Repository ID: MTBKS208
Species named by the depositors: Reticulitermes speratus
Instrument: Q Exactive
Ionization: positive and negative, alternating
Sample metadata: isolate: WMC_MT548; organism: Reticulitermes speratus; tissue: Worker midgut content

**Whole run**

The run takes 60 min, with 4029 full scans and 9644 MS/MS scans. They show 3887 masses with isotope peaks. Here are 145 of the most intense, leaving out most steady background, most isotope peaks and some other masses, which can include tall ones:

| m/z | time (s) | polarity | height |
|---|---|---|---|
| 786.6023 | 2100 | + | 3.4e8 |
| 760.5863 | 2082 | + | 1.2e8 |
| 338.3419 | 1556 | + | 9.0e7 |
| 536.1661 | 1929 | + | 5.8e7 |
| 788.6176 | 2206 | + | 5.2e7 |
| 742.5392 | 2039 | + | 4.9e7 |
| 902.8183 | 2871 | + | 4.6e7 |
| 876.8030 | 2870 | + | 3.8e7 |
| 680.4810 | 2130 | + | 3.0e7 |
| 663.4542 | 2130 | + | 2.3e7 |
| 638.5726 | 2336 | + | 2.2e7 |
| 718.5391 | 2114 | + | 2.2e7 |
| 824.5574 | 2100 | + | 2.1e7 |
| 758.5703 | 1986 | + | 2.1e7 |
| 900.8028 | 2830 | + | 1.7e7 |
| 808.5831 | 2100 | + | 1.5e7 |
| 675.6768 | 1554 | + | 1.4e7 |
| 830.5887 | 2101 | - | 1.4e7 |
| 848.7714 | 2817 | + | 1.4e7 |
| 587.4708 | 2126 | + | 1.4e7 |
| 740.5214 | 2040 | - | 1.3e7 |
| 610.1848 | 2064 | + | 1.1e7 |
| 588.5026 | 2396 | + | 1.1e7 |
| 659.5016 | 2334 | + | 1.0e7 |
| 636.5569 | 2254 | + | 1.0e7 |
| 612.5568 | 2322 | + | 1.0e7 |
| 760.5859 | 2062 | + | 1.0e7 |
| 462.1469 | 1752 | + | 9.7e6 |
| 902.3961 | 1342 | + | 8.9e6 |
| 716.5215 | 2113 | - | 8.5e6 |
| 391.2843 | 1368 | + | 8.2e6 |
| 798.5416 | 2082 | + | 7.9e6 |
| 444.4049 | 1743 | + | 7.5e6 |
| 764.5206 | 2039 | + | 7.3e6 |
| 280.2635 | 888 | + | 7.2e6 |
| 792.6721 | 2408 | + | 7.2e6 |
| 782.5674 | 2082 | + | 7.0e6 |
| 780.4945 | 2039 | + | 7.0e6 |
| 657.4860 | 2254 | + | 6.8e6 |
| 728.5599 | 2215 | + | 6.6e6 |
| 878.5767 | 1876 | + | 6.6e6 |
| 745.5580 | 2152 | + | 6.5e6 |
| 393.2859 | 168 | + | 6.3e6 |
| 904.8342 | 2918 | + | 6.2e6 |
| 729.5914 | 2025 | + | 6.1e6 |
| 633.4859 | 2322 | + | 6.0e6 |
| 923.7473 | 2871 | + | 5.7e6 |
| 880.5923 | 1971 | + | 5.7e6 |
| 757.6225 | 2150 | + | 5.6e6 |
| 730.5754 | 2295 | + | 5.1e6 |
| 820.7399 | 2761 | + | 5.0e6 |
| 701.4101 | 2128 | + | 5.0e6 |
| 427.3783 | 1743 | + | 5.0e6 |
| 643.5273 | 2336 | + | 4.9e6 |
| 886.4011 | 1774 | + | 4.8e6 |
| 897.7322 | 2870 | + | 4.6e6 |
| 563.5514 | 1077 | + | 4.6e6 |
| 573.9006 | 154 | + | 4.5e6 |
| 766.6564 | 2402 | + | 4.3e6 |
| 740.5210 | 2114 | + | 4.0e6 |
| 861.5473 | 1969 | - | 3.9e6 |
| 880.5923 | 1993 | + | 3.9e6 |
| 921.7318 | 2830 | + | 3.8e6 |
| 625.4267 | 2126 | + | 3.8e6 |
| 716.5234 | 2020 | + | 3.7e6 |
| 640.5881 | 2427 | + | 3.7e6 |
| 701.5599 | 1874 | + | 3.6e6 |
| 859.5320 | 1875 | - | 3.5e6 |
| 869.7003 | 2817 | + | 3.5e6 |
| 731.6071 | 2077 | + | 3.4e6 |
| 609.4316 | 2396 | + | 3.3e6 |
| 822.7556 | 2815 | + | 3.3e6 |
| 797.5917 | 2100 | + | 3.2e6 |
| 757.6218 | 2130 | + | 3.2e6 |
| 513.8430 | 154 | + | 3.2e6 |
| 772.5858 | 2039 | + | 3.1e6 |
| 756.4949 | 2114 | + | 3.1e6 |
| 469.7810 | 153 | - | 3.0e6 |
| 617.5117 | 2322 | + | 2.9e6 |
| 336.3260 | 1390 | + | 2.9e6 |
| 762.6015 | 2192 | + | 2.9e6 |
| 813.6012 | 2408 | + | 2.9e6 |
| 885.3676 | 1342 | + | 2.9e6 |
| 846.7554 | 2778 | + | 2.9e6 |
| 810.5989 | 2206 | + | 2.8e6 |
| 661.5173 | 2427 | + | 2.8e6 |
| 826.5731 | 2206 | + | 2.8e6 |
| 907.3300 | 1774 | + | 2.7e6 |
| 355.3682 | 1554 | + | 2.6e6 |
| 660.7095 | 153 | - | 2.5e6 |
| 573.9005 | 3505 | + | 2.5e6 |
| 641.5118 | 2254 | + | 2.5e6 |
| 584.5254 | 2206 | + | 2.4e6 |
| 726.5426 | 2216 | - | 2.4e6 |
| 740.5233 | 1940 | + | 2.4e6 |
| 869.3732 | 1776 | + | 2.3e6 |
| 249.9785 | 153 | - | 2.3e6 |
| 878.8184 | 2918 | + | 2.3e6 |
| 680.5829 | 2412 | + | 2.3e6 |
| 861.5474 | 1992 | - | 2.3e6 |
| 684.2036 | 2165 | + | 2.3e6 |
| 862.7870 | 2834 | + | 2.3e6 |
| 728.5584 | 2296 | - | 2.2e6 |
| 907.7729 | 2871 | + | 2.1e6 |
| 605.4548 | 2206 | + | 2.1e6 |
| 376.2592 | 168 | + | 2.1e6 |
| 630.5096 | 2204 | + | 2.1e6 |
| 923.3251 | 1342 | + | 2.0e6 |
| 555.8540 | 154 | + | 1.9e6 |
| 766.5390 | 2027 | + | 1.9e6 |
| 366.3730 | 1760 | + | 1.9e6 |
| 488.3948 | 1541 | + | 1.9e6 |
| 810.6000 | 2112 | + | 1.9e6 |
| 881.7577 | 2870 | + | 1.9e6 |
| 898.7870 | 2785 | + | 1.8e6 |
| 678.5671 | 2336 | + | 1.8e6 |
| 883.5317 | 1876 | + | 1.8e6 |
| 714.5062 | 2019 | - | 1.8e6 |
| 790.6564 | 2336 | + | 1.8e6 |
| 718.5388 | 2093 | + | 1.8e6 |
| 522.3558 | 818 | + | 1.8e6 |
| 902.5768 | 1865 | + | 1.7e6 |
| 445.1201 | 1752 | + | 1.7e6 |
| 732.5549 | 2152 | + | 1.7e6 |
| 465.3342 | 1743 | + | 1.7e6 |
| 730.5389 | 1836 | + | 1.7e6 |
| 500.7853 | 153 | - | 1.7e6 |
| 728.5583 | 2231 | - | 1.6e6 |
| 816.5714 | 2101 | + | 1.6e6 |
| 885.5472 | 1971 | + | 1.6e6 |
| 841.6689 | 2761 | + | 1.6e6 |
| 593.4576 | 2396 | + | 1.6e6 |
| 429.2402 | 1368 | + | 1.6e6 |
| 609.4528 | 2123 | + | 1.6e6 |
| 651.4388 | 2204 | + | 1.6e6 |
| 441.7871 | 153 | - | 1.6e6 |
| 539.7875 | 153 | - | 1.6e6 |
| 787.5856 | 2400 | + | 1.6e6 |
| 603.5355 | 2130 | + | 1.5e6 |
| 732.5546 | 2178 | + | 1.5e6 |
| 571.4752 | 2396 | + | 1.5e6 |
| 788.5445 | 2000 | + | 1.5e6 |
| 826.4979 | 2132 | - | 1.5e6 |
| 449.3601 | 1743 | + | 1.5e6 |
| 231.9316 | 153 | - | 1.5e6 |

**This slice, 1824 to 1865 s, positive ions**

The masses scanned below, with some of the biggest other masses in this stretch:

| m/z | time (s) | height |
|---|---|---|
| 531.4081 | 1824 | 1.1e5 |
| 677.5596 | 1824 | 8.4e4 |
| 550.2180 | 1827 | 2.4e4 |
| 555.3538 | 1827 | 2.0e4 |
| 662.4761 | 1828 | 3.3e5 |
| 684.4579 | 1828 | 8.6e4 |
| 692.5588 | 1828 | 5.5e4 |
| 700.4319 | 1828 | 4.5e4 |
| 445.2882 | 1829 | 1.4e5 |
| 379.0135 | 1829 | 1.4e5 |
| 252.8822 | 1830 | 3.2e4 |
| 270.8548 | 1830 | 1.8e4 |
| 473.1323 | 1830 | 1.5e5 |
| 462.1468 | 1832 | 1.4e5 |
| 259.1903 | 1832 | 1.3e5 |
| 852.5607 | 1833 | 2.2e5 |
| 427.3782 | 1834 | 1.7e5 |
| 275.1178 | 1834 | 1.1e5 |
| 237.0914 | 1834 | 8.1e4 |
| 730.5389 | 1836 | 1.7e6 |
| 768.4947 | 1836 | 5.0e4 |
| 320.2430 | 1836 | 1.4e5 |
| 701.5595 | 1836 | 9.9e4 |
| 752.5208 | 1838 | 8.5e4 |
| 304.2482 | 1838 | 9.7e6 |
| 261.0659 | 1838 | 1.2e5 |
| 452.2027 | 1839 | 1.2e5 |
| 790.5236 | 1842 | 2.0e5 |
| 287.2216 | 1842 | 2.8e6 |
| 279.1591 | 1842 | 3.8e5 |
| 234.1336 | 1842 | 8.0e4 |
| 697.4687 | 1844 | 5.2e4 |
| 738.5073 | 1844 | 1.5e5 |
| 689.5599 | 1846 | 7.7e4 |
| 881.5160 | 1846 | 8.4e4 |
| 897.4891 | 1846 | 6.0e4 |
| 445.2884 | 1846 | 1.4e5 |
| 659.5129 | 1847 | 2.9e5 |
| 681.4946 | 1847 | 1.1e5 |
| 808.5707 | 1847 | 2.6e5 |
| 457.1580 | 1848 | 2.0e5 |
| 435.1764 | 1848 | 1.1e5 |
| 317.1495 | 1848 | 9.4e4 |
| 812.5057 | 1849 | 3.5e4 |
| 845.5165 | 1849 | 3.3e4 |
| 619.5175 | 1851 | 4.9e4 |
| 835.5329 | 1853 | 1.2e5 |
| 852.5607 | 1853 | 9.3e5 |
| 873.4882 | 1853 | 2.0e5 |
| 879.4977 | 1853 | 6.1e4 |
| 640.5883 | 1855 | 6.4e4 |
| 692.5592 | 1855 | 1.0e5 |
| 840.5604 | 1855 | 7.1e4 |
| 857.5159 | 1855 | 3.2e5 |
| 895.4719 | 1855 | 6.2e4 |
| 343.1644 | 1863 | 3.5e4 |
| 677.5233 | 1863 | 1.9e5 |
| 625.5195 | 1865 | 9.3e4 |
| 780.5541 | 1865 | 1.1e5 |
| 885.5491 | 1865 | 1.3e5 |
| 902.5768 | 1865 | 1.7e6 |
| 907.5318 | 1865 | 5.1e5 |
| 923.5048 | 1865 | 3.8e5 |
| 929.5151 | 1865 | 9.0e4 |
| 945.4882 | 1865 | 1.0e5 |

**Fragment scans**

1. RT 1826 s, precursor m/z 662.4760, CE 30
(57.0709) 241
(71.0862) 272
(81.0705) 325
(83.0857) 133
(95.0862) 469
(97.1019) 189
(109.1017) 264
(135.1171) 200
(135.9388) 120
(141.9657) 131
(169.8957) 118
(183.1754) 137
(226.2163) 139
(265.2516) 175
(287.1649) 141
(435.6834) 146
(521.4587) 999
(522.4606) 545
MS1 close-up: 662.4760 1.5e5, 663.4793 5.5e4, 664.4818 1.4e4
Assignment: phosphatidylethanolamine; PE 30:1; C35H68NO8P; [M+H]+. Only the total of carbons and double bonds is known.
Peak assignments: 57.0709 C4H9+ | 71.0862 C5H11+ | 81.0705 C6H9+ | 83.0857 C6H11+ | 95.0862 C7H11+ | 97.1019 C7H13+ | 109.1017 C8H13+ | 135.1171 C10H15+ | 183.1754 C12H23O+ | 226.2163 C14H28NO+ | 287.1649 C18H23O3+ | 521.4587 C33H61O4+

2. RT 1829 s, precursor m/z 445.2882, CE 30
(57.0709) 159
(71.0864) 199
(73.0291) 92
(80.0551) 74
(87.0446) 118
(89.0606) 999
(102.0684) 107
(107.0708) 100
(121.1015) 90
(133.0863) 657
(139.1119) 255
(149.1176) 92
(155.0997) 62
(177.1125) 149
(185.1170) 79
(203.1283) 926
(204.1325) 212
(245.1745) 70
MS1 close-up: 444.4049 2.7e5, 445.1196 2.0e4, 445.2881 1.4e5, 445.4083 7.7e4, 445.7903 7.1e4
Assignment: Unassigned. The spectrum may be mixed.

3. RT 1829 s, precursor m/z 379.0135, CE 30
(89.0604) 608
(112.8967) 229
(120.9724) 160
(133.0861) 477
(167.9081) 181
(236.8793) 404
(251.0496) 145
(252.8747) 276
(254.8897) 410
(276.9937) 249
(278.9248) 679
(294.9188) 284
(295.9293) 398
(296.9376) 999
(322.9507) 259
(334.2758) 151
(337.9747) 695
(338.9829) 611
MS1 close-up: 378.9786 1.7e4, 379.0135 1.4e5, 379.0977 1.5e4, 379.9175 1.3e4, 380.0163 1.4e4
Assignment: Reads as inorganic or metal-containing ion. Confidence 0.80.

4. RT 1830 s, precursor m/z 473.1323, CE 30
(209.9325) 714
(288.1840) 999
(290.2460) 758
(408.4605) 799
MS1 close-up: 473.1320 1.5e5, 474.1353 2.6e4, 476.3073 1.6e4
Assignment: The ion is C21H26KN2O8+. This ion alone may not settle the call. Much of the strong signal is not assigned to this ion.

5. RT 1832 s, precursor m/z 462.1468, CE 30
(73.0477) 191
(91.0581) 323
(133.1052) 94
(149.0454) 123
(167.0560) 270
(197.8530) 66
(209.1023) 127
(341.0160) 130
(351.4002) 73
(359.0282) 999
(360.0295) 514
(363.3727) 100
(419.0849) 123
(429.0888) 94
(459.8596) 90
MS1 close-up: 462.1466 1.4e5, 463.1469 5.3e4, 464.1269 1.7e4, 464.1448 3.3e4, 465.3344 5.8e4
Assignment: Reads as siloxane background ion. Confidence 0.95.

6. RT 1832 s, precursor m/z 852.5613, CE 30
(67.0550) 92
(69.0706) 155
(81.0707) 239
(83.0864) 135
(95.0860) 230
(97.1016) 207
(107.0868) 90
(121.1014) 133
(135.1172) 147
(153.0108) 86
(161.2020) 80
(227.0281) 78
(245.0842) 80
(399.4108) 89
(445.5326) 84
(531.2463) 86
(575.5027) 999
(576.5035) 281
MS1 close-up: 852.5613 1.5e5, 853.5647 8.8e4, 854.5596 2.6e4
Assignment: Fragments are those of a phosphatidylinositol. Mass fits PI 34:2, C43H79O13P, as [M+NH4]+. Sum composition; the individual chains are not resolved.
Peak assignments: 67.0550 C5H7+ | 69.0706 C5H9+ | 81.0707 C6H9+ | 83.0864 C6H11+ | 95.0860 C7H11+ | 97.1016 C7H13+ | 121.1014 C9H13+ | 135.1172 C10H15+

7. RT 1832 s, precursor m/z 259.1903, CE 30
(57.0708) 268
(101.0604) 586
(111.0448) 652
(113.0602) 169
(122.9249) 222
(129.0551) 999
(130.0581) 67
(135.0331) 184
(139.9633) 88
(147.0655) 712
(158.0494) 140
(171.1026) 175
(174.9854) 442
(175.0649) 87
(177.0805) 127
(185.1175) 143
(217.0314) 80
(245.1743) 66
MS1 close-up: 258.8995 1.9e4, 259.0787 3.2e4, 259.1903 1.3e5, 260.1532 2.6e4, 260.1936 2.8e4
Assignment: [M+H]+ of C14H26O4; best candidate, uncertain: dibutyladipate, CCCCOC(=O)CCCCC(=O)OCCCC. Confidence 0.55.
Chance of each structure for C14H26O4 [M+H]+: dibutyladipate, CCCCOC(=O)CCCCC(=O)OCCCC: 55% | Diisobutyl adipate, CC(C)COC(=O)CCCCC(=O)OCC(C)C: 19% | not listed: 26%
Peak assignments: 57.0708 C4H9+ | 101.0604 C5H9O2+ | 111.0448 C6H7O2+ | 113.0602 C6H9O2+ | 129.0551 C6H9O3+ | 147.0655 C6H11O4+ | 171.1026 C9H15O3+ | 185.1175 C10H17O3+

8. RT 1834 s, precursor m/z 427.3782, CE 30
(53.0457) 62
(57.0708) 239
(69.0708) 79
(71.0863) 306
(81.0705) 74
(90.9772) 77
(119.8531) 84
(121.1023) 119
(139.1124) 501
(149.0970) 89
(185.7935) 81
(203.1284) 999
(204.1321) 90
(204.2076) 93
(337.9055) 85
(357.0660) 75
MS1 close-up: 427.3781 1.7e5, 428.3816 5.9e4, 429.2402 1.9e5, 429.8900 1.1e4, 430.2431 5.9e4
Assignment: C26H51O4+; most likely C26H50O4 as [M+H]+. No structure assigned. Confidence 0.96. Class: Fatty Acyls.
Peak assignments: 57.0708 C4H9+ | 69.0708 C5H9+ | 71.0863 C5H11+ | 81.0705 C6H9+ | 121.1023 C9H13+ | 139.1124 C9H15O+ | 149.0970 C10H13O+ | 203.1284 C10H19O4+

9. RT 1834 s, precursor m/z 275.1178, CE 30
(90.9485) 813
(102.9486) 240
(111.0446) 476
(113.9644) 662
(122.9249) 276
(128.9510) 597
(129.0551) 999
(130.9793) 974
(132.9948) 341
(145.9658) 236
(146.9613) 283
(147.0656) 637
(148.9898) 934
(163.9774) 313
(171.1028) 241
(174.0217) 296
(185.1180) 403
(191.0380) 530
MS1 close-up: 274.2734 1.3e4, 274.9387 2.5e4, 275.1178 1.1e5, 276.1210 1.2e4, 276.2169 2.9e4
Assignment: Probably not a sample metabolite as such: iron adduct ion, FeC11H25NO3+. Confidence 0.91.

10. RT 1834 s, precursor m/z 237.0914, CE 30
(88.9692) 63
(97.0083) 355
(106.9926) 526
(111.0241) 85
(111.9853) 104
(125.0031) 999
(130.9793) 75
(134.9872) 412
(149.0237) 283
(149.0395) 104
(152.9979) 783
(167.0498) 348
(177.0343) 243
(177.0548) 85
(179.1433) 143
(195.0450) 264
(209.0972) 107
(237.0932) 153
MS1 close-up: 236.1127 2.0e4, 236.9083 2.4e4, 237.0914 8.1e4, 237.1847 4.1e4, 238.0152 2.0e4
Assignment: Unknown. The spectrum may be mixed.

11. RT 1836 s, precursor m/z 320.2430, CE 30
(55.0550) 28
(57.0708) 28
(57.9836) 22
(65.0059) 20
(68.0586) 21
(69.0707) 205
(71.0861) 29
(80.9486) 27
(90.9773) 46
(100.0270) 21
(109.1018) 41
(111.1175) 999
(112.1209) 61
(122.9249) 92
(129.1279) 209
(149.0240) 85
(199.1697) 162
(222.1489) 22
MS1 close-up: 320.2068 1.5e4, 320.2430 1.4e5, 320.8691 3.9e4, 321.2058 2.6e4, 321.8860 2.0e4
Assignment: C16H34NO5+; most likely C16H30O5 as [M+NH4]+. No structure assigned. Confidence 0.94.
Peak assignments: 69.0707 C5H9+ | 109.1018 C8H13+ | 111.1175 C8H15+ | 129.1279 C8H17O+ | 199.1697 C12H23O2+

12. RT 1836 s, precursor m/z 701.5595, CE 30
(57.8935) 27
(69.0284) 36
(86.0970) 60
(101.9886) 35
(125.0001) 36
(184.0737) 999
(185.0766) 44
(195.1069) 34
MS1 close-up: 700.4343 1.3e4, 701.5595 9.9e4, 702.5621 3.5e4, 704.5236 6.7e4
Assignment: sphingomyelin; SM 34:2;O2; C39H77N2O6P; [M+H]+. Sum composition; the individual chains are not resolved.
Peak assignments: 86.0970 C5H12N+ | 184.0737 C5H15NO4P+

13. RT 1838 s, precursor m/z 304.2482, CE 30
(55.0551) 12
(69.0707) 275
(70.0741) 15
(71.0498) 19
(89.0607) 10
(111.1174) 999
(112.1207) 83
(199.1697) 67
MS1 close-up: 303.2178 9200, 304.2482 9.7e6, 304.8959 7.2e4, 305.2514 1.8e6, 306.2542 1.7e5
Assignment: [M+NH4]+ of C16H30O4, probably 2,2,4-Trimethyl-1,3-pentadienol diisobutyrate, CC(C)C(=O)OCC(C)(C)C(OC(=O)C(C)C)C(C)C. Confidence 0.87. Class: Carboxylic acids and derivatives.
Chance of each structure for C16H30O4 [M+NH4]+: 2,2,4-Trimethyl-1,3-pentadienol diisobutyrate, CC(C)C(=O)OCC(C)(C)C(OC(=O)C(C)C)C(C)C: 87% | (3-butanoyloxy-2,2,4-trimethylpentyl) butanoate, CCCC(=O)OCC(C)(C)C(OC(=O)CCC)C(C)C: 4% | not listed: 9%
Peak assignments: 69.0707 C5H9+ | 111.1174 C8H15+ | 199.1697 C12H23O2+

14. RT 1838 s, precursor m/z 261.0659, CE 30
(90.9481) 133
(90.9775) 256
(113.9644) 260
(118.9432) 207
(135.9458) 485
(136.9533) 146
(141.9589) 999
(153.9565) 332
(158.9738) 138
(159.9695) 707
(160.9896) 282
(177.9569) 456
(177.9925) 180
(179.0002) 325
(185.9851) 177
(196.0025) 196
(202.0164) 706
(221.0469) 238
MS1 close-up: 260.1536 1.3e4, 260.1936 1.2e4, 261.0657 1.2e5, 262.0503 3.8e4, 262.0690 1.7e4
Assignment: Probably not a sample metabolite as such: iron adduct ion, FeC9H19NO4+. Confidence 0.83.

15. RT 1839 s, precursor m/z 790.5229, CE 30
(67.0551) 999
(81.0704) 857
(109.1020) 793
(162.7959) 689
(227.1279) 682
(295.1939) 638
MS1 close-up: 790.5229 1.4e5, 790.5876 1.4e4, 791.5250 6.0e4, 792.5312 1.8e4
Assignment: Ion formula probably C41H77NO11P+. Confidence 0.50.
Peak assignments: 67.0551 C5H7+ | 81.0704 C6H9+ | 109.1020 C8H13+ | 227.1279 C12H19O4+ | 295.1939 C20H25NO+•

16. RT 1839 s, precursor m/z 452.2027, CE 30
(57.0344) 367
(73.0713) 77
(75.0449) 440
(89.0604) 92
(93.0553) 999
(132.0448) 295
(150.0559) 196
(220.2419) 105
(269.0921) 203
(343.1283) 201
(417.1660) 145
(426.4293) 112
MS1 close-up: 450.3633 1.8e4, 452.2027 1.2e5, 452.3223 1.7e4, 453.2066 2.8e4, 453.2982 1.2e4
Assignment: C21H30N3O8+; most likely C21H26N2O8 as [M+NH4]+. No structure assigned. Confidence 0.94. Class: Benzene and substituted derivatives.
Chance of each structure for C21H26N2O8 [M+NH4]+: O=C(Nc1ccc(Cc2ccc(NC(=O)OCC(O)CO)cc2)cc1)OCC(O)CO (in silico): 21% | O=C(Nc1ccc(Cc2ccc(NC(=O)OC(CO)CO)cc2)cc1)OC(CO)CO: 6% | not listed: 73%
Peak assignments: 57.0344 C3H5O+ | 75.0449 C3H7O2+ | 89.0604 C4H9O2+ | 93.0553 C3H9O3+ | 132.0448 C8H6NO+ | 150.0559 C8H8NO2+ | 417.1660 C21H25N2O7+

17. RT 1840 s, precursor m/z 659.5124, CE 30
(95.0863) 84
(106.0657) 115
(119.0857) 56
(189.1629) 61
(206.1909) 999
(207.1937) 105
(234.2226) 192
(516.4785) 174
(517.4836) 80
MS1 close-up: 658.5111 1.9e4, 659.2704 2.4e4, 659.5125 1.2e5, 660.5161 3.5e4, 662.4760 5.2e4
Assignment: C36H72N2O6P+; most likely C36H71N2O6P as [M+H]+. No structure assigned. Confidence 0.78.
Peak assignments: 95.0863 C7H11+ | 106.0657 C7H8N+ | 119.0857 C9H11+ | 206.1909 C14H24N+ | 234.2226 C16H28N+ | 516.4785 C34H62NO2+

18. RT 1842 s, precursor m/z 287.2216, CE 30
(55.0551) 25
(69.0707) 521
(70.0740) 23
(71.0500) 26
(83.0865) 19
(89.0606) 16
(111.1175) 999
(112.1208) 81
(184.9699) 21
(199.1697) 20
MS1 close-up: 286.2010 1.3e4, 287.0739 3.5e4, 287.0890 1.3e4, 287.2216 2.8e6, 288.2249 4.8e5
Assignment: [M+H]+ of 2,2,4-Trimethyl-1,3-pentadienol diisobutyrate (C16H30O4); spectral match. CC(C)(COC(=O)C(C)C)C(OC(=O)C(C)C)C(C)C A positional isomer or stereoisomer could give the same spectrum.
Peak assignments: 55.0551 C4H7+ | 69.0707 C5H9+ | 71.0500 C4H7O+ (*C(=O)C(C)C) | 111.1175 C8H15+

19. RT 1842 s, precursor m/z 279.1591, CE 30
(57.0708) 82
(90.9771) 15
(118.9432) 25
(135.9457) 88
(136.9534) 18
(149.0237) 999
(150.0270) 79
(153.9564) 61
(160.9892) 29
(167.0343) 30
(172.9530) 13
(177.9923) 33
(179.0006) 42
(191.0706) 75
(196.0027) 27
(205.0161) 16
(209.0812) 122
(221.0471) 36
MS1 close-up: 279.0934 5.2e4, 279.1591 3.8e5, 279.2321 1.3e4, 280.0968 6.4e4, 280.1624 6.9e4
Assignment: C16H23O4+; most likely C16H22O4 as [M+H]+. No structure assigned. Confidence 1.00.
Peak assignments: 57.0708 C4H9+ | 149.0237 C8H5O3+ | 191.0706 C11H11O3+ | 209.0812 C11H13O4+

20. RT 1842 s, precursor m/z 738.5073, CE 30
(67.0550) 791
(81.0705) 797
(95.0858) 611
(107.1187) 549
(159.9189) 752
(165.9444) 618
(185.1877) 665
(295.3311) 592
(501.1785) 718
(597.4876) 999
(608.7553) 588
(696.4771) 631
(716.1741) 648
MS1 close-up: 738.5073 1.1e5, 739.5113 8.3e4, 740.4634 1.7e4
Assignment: Fragments are those of a phosphatidylethanolamine. Mass fits PE 36:5, C41H72NO8P, as [M+H]+.
Peak assignments: 67.0550 C5H7+ | 81.0705 C6H9+ | 95.0858 C7H11+

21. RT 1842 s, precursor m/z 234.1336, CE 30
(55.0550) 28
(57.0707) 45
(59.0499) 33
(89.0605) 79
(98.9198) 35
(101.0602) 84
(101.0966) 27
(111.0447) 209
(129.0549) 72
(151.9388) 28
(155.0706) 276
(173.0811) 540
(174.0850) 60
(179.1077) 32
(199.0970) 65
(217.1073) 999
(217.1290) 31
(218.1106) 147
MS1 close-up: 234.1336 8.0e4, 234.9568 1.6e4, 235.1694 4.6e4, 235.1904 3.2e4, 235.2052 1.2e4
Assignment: The ion is C10H20NO5+. Confidence 1.00.
Peak assignments: 57.0707 C4H9+ | 89.0605 C4H9O2+ | 101.0602 C5H9O2+ | 111.0447 C6H7O2+ | 129.0549 C6H9O3+ | 155.0706 C8H11O3+ | 173.0811 C8H13O4+ | 199.0970 C10H15O4+ | 217.1073 C10H17O5+

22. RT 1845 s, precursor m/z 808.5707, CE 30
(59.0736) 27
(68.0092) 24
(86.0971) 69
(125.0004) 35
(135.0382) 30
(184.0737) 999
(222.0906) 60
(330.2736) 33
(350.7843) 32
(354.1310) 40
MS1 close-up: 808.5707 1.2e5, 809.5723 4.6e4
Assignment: C42H83NO11P+; most likely C42H82NO11P as [M+H]+. No structure assigned. Confidence 0.86.
Peak assignments: 86.0971 C5H12N+ | 184.0737 C5H15NO4P+

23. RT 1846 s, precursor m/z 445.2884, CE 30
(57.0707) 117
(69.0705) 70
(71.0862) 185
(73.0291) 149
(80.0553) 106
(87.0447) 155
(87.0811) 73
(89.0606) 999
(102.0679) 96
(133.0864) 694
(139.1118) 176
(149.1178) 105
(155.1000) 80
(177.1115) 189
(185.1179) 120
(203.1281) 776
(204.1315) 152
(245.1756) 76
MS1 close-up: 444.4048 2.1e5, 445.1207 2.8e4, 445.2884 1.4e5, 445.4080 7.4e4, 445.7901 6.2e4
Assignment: No annotation. The spectrum may be mixed.

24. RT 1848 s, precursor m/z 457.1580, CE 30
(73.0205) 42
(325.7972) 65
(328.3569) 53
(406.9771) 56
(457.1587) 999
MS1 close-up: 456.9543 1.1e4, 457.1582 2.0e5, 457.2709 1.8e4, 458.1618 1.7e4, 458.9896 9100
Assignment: Ion formula probably C21H26N2NaO8+. This ion alone may not settle the call.

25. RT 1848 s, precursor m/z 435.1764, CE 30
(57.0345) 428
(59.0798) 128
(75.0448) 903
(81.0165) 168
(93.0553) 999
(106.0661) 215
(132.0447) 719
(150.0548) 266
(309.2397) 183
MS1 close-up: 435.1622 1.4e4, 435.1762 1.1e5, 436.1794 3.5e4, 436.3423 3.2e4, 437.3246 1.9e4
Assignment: Ion formula probably C21H27N2O8+. Confidence 0.63.
Chance of each structure for C21H26N2O8 [M+H]+: O=C(Nc1ccc(Cc2ccc(NC(=O)OCC(O)CO)cc2)cc1)OCC(O)CO (in silico): 18% | not listed: 82%
Peak assignments: 57.0345 C3H5O+ | 75.0448 C3H7O2+ | 93.0553 C3H9O3+ | 106.0661 C7H8N+ | 132.0447 C8H6NO+ | 150.0548 C8H8NO2+

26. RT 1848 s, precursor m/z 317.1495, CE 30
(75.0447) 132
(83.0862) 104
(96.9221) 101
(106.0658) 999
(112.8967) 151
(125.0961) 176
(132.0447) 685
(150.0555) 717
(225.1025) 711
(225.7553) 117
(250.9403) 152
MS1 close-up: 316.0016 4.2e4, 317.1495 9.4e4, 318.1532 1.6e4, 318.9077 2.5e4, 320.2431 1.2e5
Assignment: C17H21N2O4+; most likely C17H20N2O4 as [M+H]+. No structure assigned. Confidence 0.72.
Chance of each structure for C17H20N2O4 [M+H]+: Nc1ccc(Cc2ccc(NC(=O)OCC(O)CO)cc2)cc1 (in silico): 18% | not listed: 82%
Peak assignments: 75.0447 C3H7O2+ | 83.0862 C6H11+ | 106.0658 C7H8N+ | 125.0961 C8H13O+ | 132.0447 C8H6NO+ | 150.0555 C8H8NO2+ | 225.1025 C14H13N2O+

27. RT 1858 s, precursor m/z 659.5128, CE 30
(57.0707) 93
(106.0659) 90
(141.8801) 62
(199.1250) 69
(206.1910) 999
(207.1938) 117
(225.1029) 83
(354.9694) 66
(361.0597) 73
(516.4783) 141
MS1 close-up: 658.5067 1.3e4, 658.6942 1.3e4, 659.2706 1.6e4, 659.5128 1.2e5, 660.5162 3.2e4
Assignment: C36H72N2O6P+; most likely C36H71N2O6P as [M+H]+. No structure assigned. Confidence 0.76.
Peak assignments: 57.0707 C4H9+ | 106.0659 C7H8N+ | 206.1910 C14H24N+ | 225.1029 C14H13N2O+ | 516.4783 C34H62NO2+

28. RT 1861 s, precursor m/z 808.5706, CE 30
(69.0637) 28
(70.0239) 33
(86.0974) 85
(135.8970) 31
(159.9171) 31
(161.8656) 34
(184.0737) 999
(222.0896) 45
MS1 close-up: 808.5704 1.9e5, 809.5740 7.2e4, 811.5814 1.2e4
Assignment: C42H83NO11P+; most likely C42H82NO11P as [M+H]+. No structure assigned. Confidence 0.86. Class: Glycerophospholipids.
Peak assignments: 86.0974 C5H12N+ | 184.0737 C5H15NO4P+ | 222.0896 C8H17NO4P+

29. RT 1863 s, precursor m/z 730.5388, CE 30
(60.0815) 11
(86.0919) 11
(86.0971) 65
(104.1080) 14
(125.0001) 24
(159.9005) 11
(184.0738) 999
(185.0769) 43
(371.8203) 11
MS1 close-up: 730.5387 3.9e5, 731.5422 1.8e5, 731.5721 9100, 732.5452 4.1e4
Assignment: [M+H]+ of PC 32:2, C40H76NO8P (rule-based lipid annotation). Only the total of carbons and double bonds is known.
Peak assignments: 86.0971 C5H12N+ | 184.0738 C5H15NO4P+

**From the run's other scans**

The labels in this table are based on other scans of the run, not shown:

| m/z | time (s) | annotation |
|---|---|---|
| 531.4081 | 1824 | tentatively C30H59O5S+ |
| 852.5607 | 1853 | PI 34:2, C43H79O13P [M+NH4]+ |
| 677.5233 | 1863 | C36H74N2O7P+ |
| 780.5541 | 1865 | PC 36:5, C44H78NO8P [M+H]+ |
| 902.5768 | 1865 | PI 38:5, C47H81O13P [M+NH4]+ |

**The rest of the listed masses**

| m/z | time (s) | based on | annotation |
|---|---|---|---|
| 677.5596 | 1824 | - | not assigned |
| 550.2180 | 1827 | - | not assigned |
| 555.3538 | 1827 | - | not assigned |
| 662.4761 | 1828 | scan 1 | PE 30:1, C35H68NO8P [M+H]+ |
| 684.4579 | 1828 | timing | probably [M+Na]+ of the molecule that gives 662.4761 (PE 30:1) |
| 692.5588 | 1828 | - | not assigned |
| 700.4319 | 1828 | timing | probably [M+K]+ of the molecule that gives 662.4761 (PE 30:1) |
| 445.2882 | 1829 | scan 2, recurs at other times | not assigned (perhaps background, or a peak's tail) |
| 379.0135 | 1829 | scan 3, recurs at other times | probably an inorganic or metal-containing ion (perhaps background, or a peak's tail) |
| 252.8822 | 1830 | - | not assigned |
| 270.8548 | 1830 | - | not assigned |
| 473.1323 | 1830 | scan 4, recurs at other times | probably C21H26KN2O8+ (the spectrum may be mixed) (perhaps background, or a peak's tail) |
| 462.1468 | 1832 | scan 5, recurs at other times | probably a siloxane background ion (perhaps background, or a peak's tail) |
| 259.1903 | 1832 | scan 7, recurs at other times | tentatively dibutyladipate, C14H26O4 [M+H]+, usually a lab contaminant (perhaps background, or a peak's tail) |
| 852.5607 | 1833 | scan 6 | PI 34:2, C43H79O13P [M+NH4]+ |
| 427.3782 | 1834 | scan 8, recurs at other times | probably C26H50O4 [M+H]+ (perhaps background, or a peak's tail) |
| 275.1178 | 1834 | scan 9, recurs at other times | probably an iron adduct ion (perhaps background, or a peak's tail) |
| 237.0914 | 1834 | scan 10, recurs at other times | not assigned (perhaps background, or a peak's tail) |
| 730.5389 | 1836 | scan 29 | PC 32:2, C40H76NO8P [M+H]+ |
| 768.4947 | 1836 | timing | probably [M+K]+ of the molecule that gives 730.5389 (PC 32:2) |
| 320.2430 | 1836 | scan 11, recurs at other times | probably C16H30O5 [M+NH4]+ (perhaps background, or a peak's tail) |
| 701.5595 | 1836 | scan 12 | SM 34:2;O2, C39H77N2O6P [M+H]+ |
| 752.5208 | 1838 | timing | probably [M+Na]+ of the molecule that gives 730.5389 (PC 32:2) |
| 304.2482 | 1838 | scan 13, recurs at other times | likely 2,2,4-Trimethyl-1,3-pentadienol diisobutyrate, C16H30O4 [M+NH4]+, usually a lab contaminant (perhaps background, or a peak's tail) |
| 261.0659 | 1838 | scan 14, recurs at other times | probably an iron adduct ion (perhaps background, or a peak's tail) |
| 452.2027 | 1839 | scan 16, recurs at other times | probably C21H26N2O8 [M+NH4]+ (perhaps background, or a peak's tail) |
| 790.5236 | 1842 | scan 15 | tentatively C41H77NO11P+ |
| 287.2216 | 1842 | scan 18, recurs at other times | putatively 2,2,4-Trimethyl-1,3-pentadienol diisobutyrate, C16H30O4 [M+H]+, usually a lab contaminant (perhaps background, or a peak's tail) |
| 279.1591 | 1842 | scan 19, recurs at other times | probably C16H22O4 [M+H]+ (perhaps background, or a peak's tail) |
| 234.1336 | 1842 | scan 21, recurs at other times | C10H20NO5+ (perhaps background, or a peak's tail) |
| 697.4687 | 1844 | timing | probably [M+K]+ of the molecule that gives 659.5129 (C36H71N2O6P) |
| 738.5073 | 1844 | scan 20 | PE 36:5, C41H72NO8P [M+H]+ |
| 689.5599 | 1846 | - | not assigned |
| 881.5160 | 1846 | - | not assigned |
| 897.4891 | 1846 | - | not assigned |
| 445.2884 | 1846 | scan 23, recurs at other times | not assigned (perhaps background, or a peak's tail) |
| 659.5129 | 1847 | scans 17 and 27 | probably C36H71N2O6P [M+H]+ |
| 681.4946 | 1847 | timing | probably [M+Na]+ of the molecule that gives 659.5129 (C36H71N2O6P) |
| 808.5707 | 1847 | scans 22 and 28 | probably C42H82NO11P [M+H]+ |
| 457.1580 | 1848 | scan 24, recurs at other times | tentatively C21H26N2NaO8+ (perhaps background, or a peak's tail) |
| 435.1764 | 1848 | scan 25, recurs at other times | tentatively C21H27N2O8+ (perhaps background, or a peak's tail) |
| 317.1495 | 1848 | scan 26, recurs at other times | probably C17H20N2O4 [M+H]+ (perhaps background, or a peak's tail) |
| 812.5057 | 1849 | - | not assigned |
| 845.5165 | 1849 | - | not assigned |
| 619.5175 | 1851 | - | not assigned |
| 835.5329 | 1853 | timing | probably [M+H]+ of the molecule that gives 852.5607 (PI 34:2) |
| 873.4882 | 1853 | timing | probably [M+K]+ of the molecule that gives 852.5607 (PI 34:2) |
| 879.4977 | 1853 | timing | probably [M+2Na-H]+ of the molecule that gives 852.5607 (PI 34:2) |
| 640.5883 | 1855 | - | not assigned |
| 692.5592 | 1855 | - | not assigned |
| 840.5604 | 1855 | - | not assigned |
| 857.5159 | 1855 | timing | probably [M+Na]+ of the molecule that gives 852.5607 (PI 34:2) |
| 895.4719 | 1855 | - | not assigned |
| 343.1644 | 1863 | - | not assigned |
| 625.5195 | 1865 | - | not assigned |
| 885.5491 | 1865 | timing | probably [M+H]+ of the molecule that gives 902.5768 (PI 38:5) |
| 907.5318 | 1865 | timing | probably [M+Na]+ of the molecule that gives 902.5768 (PI 38:5) |
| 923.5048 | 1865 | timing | probably [M+K]+ of the molecule that gives 902.5768 (PI 38:5) |
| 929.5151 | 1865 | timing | probably [M+2Na-H]+ of the molecule that gives 902.5768 (PI 38:5) |
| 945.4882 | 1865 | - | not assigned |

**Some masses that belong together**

- At 1828 s, 3 masses probably come from one molecule, PE 30:1 (C35H68NO8P): 662.4761 [M+H]+, 684.4579 [M+Na]+ and 700.4319 [M+K]+.
- At 1836 s, 3 masses probably come from one molecule, PC 32:2 (C40H76NO8P): 730.5389 [M+H]+, 752.5208 [M+Na]+ and 768.4947 [M+K]+.
- At 1847 s, 3 masses probably come from one molecule, C36H71N2O6P: 659.5129 [M+H]+, 681.4946 [M+Na]+ and 697.4687 [M+K]+.
- At 1853 s, 5 masses probably come from one molecule, PI 34:2 (C43H79O13P): 852.5607 [M+NH4]+, 835.5329 [M+H]+, 857.5159 [M+Na]+, 873.4882 [M+K]+ and 879.4977 [M+2Na-H]+.
- At 1865 s, 5 masses probably come from one molecule, PI 38:5 (C47H81O13P): 902.5768 [M+NH4]+, 885.5491 [M+H]+, 907.5318 [M+Na]+, 923.5048 [M+K]+ and 929.5151 [M+2Na-H]+.